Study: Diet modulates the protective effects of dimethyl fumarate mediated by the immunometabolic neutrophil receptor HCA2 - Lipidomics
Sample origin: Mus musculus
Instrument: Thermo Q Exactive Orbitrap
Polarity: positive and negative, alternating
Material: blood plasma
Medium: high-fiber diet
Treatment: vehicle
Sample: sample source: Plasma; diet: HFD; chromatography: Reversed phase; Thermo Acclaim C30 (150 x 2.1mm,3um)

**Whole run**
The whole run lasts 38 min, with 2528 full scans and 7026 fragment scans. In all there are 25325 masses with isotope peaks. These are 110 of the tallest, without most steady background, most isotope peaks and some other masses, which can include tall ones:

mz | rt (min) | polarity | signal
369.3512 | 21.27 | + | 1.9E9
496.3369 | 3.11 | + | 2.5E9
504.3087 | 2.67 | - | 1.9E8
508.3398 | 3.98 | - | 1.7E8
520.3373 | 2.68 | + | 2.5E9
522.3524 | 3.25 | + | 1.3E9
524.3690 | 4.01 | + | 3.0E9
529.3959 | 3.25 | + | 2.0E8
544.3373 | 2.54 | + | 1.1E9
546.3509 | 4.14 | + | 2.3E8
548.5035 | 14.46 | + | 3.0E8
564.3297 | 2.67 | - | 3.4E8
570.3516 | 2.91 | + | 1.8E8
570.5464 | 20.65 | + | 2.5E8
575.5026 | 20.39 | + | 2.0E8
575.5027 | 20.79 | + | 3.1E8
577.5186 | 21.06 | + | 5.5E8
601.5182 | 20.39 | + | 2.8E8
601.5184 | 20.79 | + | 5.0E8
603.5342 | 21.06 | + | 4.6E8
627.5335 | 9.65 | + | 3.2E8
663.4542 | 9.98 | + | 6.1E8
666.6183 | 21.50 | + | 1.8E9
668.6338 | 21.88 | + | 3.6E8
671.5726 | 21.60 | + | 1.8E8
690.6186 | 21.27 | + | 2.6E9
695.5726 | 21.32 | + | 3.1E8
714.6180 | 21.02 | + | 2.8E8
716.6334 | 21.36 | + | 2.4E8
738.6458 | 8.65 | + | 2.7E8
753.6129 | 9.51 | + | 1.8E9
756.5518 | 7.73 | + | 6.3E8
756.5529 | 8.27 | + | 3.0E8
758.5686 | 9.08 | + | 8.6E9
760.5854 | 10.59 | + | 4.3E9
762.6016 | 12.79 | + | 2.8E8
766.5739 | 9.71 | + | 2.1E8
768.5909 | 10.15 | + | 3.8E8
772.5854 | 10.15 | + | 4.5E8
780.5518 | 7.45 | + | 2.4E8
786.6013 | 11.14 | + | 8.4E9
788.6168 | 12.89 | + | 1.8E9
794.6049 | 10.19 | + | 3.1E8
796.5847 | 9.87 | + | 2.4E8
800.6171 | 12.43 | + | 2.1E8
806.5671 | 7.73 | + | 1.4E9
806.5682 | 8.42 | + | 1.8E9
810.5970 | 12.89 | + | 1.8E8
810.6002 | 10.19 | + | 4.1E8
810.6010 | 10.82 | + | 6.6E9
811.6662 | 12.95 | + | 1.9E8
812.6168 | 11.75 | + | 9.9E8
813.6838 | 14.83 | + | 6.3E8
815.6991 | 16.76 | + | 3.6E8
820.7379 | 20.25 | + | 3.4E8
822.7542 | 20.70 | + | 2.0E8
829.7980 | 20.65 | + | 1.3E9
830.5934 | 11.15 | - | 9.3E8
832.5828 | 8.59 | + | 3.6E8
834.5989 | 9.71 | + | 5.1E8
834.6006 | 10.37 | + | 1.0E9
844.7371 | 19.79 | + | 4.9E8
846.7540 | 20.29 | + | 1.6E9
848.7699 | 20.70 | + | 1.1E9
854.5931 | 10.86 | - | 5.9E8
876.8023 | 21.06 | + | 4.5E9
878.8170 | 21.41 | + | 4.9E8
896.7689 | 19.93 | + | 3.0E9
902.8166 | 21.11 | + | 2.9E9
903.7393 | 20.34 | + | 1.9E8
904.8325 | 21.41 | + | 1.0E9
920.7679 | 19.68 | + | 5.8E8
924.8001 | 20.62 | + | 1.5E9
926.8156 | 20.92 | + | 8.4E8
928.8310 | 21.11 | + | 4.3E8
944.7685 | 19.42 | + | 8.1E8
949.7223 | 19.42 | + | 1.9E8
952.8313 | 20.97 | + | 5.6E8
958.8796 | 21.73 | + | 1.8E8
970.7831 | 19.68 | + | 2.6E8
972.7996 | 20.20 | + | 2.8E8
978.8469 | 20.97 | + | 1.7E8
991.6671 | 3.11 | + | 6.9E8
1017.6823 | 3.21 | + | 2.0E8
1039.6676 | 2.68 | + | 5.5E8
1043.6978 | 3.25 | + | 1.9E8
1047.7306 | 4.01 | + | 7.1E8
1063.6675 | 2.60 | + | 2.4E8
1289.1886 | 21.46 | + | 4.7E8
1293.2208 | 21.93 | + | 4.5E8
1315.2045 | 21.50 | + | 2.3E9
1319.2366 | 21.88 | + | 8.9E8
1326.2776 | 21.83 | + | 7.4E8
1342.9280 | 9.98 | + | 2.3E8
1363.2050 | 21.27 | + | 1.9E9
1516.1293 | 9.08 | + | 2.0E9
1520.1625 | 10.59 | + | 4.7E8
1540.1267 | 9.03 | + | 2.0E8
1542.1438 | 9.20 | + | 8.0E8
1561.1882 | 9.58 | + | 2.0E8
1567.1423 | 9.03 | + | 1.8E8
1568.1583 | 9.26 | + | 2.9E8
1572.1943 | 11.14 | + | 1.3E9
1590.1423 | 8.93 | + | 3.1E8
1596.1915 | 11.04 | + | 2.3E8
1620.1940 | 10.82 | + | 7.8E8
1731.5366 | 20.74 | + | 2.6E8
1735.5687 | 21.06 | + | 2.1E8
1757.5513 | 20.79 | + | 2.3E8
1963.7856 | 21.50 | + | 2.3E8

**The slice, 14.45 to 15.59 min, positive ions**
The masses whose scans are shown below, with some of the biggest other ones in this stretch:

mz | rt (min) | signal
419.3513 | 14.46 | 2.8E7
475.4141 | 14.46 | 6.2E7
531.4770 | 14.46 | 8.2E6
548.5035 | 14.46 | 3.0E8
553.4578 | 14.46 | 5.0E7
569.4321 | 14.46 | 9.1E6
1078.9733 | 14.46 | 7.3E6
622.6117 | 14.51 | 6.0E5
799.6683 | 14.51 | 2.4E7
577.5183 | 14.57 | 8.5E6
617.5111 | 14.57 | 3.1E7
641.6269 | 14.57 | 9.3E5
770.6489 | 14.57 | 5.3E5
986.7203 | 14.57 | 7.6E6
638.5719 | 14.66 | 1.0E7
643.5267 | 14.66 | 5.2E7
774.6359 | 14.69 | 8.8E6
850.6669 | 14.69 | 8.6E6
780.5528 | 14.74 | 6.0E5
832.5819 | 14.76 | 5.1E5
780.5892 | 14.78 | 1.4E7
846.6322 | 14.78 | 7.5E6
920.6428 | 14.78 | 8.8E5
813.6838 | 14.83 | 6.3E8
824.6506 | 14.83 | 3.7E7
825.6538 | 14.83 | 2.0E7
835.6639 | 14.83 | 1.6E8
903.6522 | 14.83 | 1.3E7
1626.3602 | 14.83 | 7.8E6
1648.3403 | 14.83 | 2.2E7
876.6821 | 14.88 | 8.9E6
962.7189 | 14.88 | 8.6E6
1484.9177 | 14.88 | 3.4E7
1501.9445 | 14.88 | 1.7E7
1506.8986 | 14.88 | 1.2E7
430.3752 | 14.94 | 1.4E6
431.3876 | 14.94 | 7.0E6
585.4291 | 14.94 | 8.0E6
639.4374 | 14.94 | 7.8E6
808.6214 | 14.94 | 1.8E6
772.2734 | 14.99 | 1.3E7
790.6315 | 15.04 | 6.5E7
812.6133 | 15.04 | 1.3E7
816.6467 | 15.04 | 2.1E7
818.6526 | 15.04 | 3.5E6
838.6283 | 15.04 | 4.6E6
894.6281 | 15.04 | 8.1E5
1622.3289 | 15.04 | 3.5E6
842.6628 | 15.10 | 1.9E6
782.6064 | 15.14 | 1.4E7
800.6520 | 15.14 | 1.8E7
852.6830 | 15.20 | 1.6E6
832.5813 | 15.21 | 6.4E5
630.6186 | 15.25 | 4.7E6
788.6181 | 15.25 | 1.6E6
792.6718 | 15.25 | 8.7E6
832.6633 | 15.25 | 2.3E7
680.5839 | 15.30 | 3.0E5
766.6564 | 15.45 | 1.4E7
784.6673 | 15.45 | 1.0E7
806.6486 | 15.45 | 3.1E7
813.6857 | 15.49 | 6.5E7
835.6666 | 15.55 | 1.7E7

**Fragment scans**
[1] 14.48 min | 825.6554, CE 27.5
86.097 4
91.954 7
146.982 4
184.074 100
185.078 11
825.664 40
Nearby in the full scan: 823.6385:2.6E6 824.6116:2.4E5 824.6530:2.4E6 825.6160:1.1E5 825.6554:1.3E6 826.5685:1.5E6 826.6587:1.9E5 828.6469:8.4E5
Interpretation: Probably PC O-40:4, C48H90NO7P, as [M+H]+. What was isolated is the M+1 isotope of that ion.

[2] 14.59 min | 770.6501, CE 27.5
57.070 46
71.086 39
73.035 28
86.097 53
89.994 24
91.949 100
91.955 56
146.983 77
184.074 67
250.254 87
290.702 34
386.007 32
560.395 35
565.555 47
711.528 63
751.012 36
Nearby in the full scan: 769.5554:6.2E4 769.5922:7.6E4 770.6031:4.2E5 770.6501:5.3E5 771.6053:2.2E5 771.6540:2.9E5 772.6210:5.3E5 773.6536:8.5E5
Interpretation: Small ions: 86.097 C5H12N+, 71.086 C5H11+, 57.070 C4H9+. No confident formula. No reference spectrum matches.

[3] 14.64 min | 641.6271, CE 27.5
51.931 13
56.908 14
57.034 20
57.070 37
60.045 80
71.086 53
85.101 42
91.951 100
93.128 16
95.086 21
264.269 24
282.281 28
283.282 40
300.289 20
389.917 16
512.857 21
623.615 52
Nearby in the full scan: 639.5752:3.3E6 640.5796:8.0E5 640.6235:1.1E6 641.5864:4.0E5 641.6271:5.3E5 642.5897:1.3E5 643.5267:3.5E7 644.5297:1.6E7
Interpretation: Ion formula C40H82NO4+; adduct and structure open. What was isolated is the M+1 isotope of that ion.

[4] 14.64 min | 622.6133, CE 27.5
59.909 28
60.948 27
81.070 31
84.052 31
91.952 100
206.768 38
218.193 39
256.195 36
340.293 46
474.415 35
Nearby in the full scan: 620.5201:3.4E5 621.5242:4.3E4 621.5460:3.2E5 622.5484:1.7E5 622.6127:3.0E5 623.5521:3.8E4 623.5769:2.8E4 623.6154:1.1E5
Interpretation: Tentative composition C40H80NO3+. This ion alone may not settle the call. Some main peaks are unassigned, so the spectrum may be mixed.

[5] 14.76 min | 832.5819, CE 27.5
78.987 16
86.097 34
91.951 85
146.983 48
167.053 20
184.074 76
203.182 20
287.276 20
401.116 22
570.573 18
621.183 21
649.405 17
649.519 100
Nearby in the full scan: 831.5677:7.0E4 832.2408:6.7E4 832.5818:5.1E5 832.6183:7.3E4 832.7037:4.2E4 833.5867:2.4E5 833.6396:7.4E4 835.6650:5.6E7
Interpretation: Ion C48H83NO8P+, likely [M+H]+ of C48H82NO8P; structure open. This scan alone may not settle the call.
Fragment ions:
- 287.276 = C21H35+
- 184.074 = C5H15NO4P+
- 86.097 = C5H12N+

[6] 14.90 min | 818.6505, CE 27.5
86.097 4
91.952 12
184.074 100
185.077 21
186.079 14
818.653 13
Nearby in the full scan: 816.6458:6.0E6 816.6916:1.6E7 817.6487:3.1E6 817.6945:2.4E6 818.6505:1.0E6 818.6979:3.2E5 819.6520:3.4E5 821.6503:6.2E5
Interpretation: Probably PC 38:1, C46H90NO8P, as [M+H]+. What was isolated is the M+2 isotope of that ion.

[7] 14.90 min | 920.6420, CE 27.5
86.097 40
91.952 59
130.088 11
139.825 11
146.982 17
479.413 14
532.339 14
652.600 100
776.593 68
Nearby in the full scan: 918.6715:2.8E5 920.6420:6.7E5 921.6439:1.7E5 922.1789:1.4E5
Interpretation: Small ions: 130.088 C6H12NO2+, 86.097 C5H12N+. No confident formula. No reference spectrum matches.

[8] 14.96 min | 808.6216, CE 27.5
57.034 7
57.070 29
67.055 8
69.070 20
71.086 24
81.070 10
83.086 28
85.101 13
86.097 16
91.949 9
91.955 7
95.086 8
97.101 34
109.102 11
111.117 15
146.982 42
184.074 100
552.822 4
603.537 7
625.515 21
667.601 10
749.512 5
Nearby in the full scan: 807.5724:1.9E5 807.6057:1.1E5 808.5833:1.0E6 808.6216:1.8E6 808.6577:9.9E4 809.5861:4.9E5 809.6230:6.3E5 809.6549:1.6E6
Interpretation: Tentative composition C47H87NO7P+. This spectrum alone may not be enough to confirm it.
Fragment ions:
- 667.601 = C45H79O3+ (C2H8NO4P lost)
- 625.515 = C34H74O7P+ (C13H13N lost)
- 603.537 = C39H71O4+
- 184.074 = C5H15NO4P+
- 111.117 = C8H15+
- 109.102 = C8H13+
- 97.101 = C7H13+
- 95.086 = C7H11+
- 86.097 = C5H12N+
- 85.101 = C6H13+
- 83.086 = C6H11+
- 81.070 = C6H9+
- 71.086 = C5H11+
- 69.070 = C5H9+
- 67.055 = C5H7+
- 57.070 = C4H9+
- 57.034 = C3H5O+

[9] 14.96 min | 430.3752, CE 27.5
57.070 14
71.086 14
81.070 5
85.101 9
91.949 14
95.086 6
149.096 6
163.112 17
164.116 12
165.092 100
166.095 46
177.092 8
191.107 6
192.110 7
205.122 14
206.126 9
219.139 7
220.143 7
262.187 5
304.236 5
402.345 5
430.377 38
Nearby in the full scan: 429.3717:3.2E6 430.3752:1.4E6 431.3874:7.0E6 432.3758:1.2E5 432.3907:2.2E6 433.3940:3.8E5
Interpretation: Tentative composition C29H49O2+. What was isolated is the M+1 isotope of that ion.

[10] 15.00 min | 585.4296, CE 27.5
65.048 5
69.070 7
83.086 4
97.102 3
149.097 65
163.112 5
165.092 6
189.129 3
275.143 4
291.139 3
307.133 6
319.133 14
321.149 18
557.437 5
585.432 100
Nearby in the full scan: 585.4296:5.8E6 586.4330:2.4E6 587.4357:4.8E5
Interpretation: Small ions: 83.086 C6H11+, 69.070 C5H9+. Tentative formulas, best first: C40H57O3+ 0.47. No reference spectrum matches.

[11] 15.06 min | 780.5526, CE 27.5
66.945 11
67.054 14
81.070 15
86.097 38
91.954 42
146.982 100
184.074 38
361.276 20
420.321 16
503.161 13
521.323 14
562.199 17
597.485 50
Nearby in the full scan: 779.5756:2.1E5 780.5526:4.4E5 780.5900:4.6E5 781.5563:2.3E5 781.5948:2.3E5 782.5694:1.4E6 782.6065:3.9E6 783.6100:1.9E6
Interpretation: Tentative composition C44H79NO8P+. The spectrum may be mixed.

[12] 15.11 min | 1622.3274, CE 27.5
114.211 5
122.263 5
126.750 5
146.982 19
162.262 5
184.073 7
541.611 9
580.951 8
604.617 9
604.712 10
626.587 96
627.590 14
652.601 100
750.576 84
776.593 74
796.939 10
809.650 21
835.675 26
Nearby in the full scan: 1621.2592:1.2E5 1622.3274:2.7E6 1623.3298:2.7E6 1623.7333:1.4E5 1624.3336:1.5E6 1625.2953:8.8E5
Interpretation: Tentative composition C94H183N4O12P2+. This ion alone may not settle the call. Some main peaks are unassigned, so the spectrum may be mixed.

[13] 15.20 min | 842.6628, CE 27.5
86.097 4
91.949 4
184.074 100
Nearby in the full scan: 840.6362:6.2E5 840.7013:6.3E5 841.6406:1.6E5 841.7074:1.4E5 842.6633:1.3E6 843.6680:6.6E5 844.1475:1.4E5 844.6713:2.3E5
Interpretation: Lipid: PC 40:2 (C48H92NO8P, [M+H]+).
Fragment ions:
- 184.074 = C5H15NO4P+
- 86.097 = C5H12N+

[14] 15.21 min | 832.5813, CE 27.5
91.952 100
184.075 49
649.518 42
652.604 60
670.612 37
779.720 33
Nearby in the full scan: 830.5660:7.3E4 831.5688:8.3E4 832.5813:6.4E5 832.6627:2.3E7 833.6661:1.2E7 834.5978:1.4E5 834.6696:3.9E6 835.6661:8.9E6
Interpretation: Tentative composition C48H83NO8P+. This scan alone may not settle the call. The spectrum may be mixed.
Fragment ions:
- 652.604 = C44H78NO2+ (C4H5O6P lost)

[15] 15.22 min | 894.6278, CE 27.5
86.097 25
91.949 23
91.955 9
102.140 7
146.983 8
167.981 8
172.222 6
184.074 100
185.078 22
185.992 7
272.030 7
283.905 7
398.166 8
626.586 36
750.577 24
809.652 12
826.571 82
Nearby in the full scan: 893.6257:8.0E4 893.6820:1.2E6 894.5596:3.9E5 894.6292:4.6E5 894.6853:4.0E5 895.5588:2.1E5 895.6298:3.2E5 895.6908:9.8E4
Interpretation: Neutral losses: C5H8 to 826.571. Small ions: 86.097 C5H12N+. No confident formula. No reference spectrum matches. The spectrum may be mixed.

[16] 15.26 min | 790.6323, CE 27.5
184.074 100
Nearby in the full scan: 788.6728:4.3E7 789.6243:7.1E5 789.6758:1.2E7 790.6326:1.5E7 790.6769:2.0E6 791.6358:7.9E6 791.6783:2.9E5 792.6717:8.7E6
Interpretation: PC 36:0, C44H88NO8P, [M+H]+; phosphatidylcholine by its class-specific fragments.
Fragment ions:
- 184.074 = C5H15NO4P+

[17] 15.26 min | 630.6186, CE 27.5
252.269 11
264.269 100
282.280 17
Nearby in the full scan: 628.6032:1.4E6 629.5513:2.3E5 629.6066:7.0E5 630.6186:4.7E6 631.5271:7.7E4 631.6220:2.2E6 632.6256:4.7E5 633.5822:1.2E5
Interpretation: The fragments point to ceramide: Cer 18:1;O2/24:1, C42H81NO3, [M+H-H2O]+.
Fragment ions:
- 282.280 = C18H36NO+
- 264.269 = C18H34N+
- 252.269 = C17H34N+

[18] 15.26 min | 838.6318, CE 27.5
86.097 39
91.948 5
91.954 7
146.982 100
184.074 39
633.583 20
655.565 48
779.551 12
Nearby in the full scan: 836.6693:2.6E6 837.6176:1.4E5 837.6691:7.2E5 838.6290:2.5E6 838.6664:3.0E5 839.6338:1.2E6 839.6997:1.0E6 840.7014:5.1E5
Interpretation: Probably PC 38:1, C46H90NO8P, as [M+Na]+. This ion alone may not settle the call.
Fragment ions:
- 146.982 = C2H5NaO4P+
- 86.097 = C5H12N+

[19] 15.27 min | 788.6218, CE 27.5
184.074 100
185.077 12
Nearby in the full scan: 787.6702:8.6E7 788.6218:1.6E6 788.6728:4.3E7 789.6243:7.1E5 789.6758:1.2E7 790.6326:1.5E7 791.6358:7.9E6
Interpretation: Ion C44H87NO8P+, likely [M+H]+ of C44H86NO8P; structure open. Likely class: Glycerophospholipids. The spectrum may be mixed.
Fragment ions:
- 184.074 = C5H15NO4P+

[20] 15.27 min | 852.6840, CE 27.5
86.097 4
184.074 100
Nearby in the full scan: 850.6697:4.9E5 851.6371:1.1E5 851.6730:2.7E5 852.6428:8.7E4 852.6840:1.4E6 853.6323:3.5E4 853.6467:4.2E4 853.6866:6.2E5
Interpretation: [M+H]+ of PC O-42:4, C50H94NO7P (rule-based lipid annotation). Sum composition; the individual chains are not resolved.
Fragment ions:
- 184.074 = C5H15NO4P+
- 86.097 = C5H12N+

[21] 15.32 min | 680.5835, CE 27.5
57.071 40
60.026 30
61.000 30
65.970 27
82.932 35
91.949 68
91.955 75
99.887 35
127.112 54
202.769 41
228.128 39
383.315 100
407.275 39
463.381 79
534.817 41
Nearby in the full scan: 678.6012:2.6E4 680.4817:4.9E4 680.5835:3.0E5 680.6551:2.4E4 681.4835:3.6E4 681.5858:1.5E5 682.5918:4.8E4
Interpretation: Tentative composition C41H78NO6+. This scan alone may not settle the call. Some main peaks are unassigned, so the spectrum may be mixed.

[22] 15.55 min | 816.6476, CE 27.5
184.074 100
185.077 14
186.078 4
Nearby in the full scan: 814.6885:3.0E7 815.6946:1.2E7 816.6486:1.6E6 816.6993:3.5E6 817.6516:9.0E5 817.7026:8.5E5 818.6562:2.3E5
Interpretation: This mass peaks at the same time as that of scan 18, and together they fit one molecule, C46H90NO8P, as [M+Na]+ there and [M+H]+ here. The ion is then C46H91NO8P+.
Fragment ions:
- 184.074 = C5H15NO4P+

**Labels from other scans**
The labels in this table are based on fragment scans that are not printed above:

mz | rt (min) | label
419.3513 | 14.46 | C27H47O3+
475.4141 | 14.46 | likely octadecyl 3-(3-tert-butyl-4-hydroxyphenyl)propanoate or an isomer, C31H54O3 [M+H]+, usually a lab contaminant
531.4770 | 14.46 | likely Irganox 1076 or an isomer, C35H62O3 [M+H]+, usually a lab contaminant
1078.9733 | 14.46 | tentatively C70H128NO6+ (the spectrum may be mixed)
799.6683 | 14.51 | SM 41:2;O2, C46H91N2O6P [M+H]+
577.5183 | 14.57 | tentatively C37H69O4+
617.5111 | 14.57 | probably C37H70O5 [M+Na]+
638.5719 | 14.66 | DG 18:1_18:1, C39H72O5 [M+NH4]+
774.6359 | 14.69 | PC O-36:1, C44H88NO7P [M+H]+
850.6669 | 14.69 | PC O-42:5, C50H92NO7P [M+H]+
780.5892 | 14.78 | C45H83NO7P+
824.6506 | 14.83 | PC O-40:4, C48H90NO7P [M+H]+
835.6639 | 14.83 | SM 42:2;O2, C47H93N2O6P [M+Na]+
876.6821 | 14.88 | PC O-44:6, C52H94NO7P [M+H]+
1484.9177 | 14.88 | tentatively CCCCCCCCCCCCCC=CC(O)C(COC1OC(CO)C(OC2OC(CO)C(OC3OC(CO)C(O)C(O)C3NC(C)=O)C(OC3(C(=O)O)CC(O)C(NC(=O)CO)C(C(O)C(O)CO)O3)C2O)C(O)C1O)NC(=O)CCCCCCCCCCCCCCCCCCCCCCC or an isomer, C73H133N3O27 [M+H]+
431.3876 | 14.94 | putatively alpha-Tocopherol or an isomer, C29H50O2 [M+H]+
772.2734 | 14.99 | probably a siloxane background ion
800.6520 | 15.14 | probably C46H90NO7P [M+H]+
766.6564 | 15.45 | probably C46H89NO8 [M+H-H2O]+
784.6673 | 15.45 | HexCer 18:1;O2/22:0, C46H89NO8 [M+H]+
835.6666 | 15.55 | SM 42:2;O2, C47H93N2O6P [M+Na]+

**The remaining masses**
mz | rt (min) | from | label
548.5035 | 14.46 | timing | probably [M+NH4]+ of the molecule that gives 531.4770 (likely Irganox 1076 or an isomer), usually a lab contaminant
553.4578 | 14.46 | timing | probably [M+Na]+ of the molecule that gives 531.4770 (likely Irganox 1076 or an isomer), usually a lab contaminant
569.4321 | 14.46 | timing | probably [M+K]+ of the molecule that gives 531.4770 (likely Irganox 1076 or an isomer), usually a lab contaminant
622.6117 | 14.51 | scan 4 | tentatively C40H80NO3+ (the spectrum may be mixed)
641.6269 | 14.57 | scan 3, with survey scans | probably an isotope peak of 640.6233
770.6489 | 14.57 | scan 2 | unlabelled
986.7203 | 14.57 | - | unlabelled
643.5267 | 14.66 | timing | probably [M+Na]+ of the molecule that gives 638.5719 (DG 18:1_18:1)
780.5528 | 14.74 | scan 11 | tentatively C44H79NO8P+ (the spectrum may be mixed)
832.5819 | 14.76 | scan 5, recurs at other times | probably C48H82NO8P [M+H]+ (perhaps background, or a peak's tail)
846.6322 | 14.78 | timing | probably [M+Na]+ of the molecule that gives 824.6506 (PC O-40:4)
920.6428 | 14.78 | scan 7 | unlabelled
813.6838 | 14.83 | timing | probably [M+H]+ of the molecule that gives 835.6639 (SM 42:2;O2)
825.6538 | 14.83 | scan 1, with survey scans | probably an isotope peak of 824.6506
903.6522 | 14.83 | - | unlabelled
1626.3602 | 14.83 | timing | probably [2M+H]+ of the molecule that gives 835.6639 (SM 42:2;O2)
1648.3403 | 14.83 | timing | probably [2M+Na]+ of the molecule that gives 835.6639 (SM 42:2;O2)
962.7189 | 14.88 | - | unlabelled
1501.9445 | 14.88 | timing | probably [M+NH4]+ of the molecule that gives 1484.9177 (C73H133N3O27)
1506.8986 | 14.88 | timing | probably [M+Na]+ of the molecule that gives 1484.9177 (C73H133N3O27)
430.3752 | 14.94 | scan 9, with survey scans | probably an isotope peak of 429.3719
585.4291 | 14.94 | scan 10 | unlabelled
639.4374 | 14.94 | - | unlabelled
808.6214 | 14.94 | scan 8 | tentatively C47H87NO7P+
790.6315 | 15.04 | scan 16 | PC 36:0, C44H88NO8P [M+H]+
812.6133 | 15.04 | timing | probably [M+Na]+ of the molecule that gives 790.6315 (PC 36:0)
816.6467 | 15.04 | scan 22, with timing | probably [M+H]+ of the molecule that gives 838.6283 (likely PC 38:1)
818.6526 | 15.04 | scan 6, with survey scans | probably an isotope peak of 816.6467
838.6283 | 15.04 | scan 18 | likely PC 38:1, C46H90NO8P [M+Na]+
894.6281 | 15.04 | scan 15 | unlabelled
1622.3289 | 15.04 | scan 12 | tentatively C94H183N4O12P2+ (the spectrum may be mixed)
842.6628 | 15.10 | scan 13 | PC 40:2, C48H92NO8P [M+H]+
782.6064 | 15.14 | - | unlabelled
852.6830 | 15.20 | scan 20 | PC O-42:4, C50H94NO7P [M+H]+
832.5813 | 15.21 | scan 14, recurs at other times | tentatively C48H83NO8P+ (the spectrum may be mixed) (perhaps background, or a peak's tail)
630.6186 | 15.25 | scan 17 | Cer 18:1;O2/24:1, C42H81NO3 [M+H-H2O]+
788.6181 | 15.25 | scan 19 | probably C44H86NO8P [M+H]+ (the spectrum may be mixed)
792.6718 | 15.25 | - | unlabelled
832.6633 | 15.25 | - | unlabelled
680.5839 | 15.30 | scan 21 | tentatively C41H78NO6+ (the spectrum may be mixed)
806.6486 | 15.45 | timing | probably [M+Na]+ of the molecule that gives 784.6673 (HexCer 18:1;O2/22:0)
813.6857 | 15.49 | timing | probably [M+H]+ of the molecule that gives 835.6666 (SM 42:2;O2)

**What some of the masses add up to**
- At 14.46 min, 4 masses probably come from one molecule, likely Irganox 1076 or an isomer (C35H62O3), usually a lab contaminant: 531.4770 [M+H]+, 553.4578 [M+Na]+, 548.5035 [M+NH4]+ and 569.4321 [M+K]+.
- At 14.66 min, 2 masses probably come from one molecule, DG 18:1_18:1 (C39H72O5): 638.5719 [M+NH4]+ and 643.5267 [M+Na]+.
- At 14.83 min, 4 masses probably come from one molecule, SM 42:2;O2 (C47H93N2O6P): 835.6639 [M+Na]+, 813.6838 [M+H]+, 1626.3602 [2M+H]+ and 1648.3403 [2M+Na]+.
- At 14.83 min, 2 masses probably come from one molecule, PC O-40:4 (C48H90NO7P): 824.6506 [M+H]+ and 846.6322 [M+Na]+.
- At 14.88 min, 3 masses probably come from one molecule, tentatively CCCCCCCCCCCCCC=CC(O)C(COC1OC(CO)C(OC2OC(CO)C(OC3OC(CO)C(O)C(O)C3NC(C)=O)C(OC3(C(=O)O)CC(O)C(NC(=O)CO)C(C(O)C(O)CO)O3)C2O)C(O)C1O)NC(=O)CCCCCCCCCCCCCCCCCCCCCCC or an isomer (C73H133N3O27): 1484.9177 [M+H]+, 1506.8986 [M+Na]+ and 1501.9445 [M+NH4]+.
- At 15.04 min, 2 masses probably come from one molecule, PC 36:0 (C44H88NO8P): 790.6315 [M+H]+ and 812.6133 [M+Na]+.
- At 15.04 min, 2 masses probably come from one molecule, likely PC 38:1 (C46H90NO8P): 838.6283 [M+Na]+ and 816.6467 [M+H]+.
- At 15.45 min, 2 masses probably come from one molecule, HexCer 18:1;O2/22:0 (C46H89NO8): 784.6673 [M+H]+ and 806.6486 [M+Na]+.
- At 15.55 min, 2 masses probably come from one molecule, SM 42:2;O2 (C47H93N2O6P): 835.6666 [M+Na]+ and 813.6857 [M+H]+.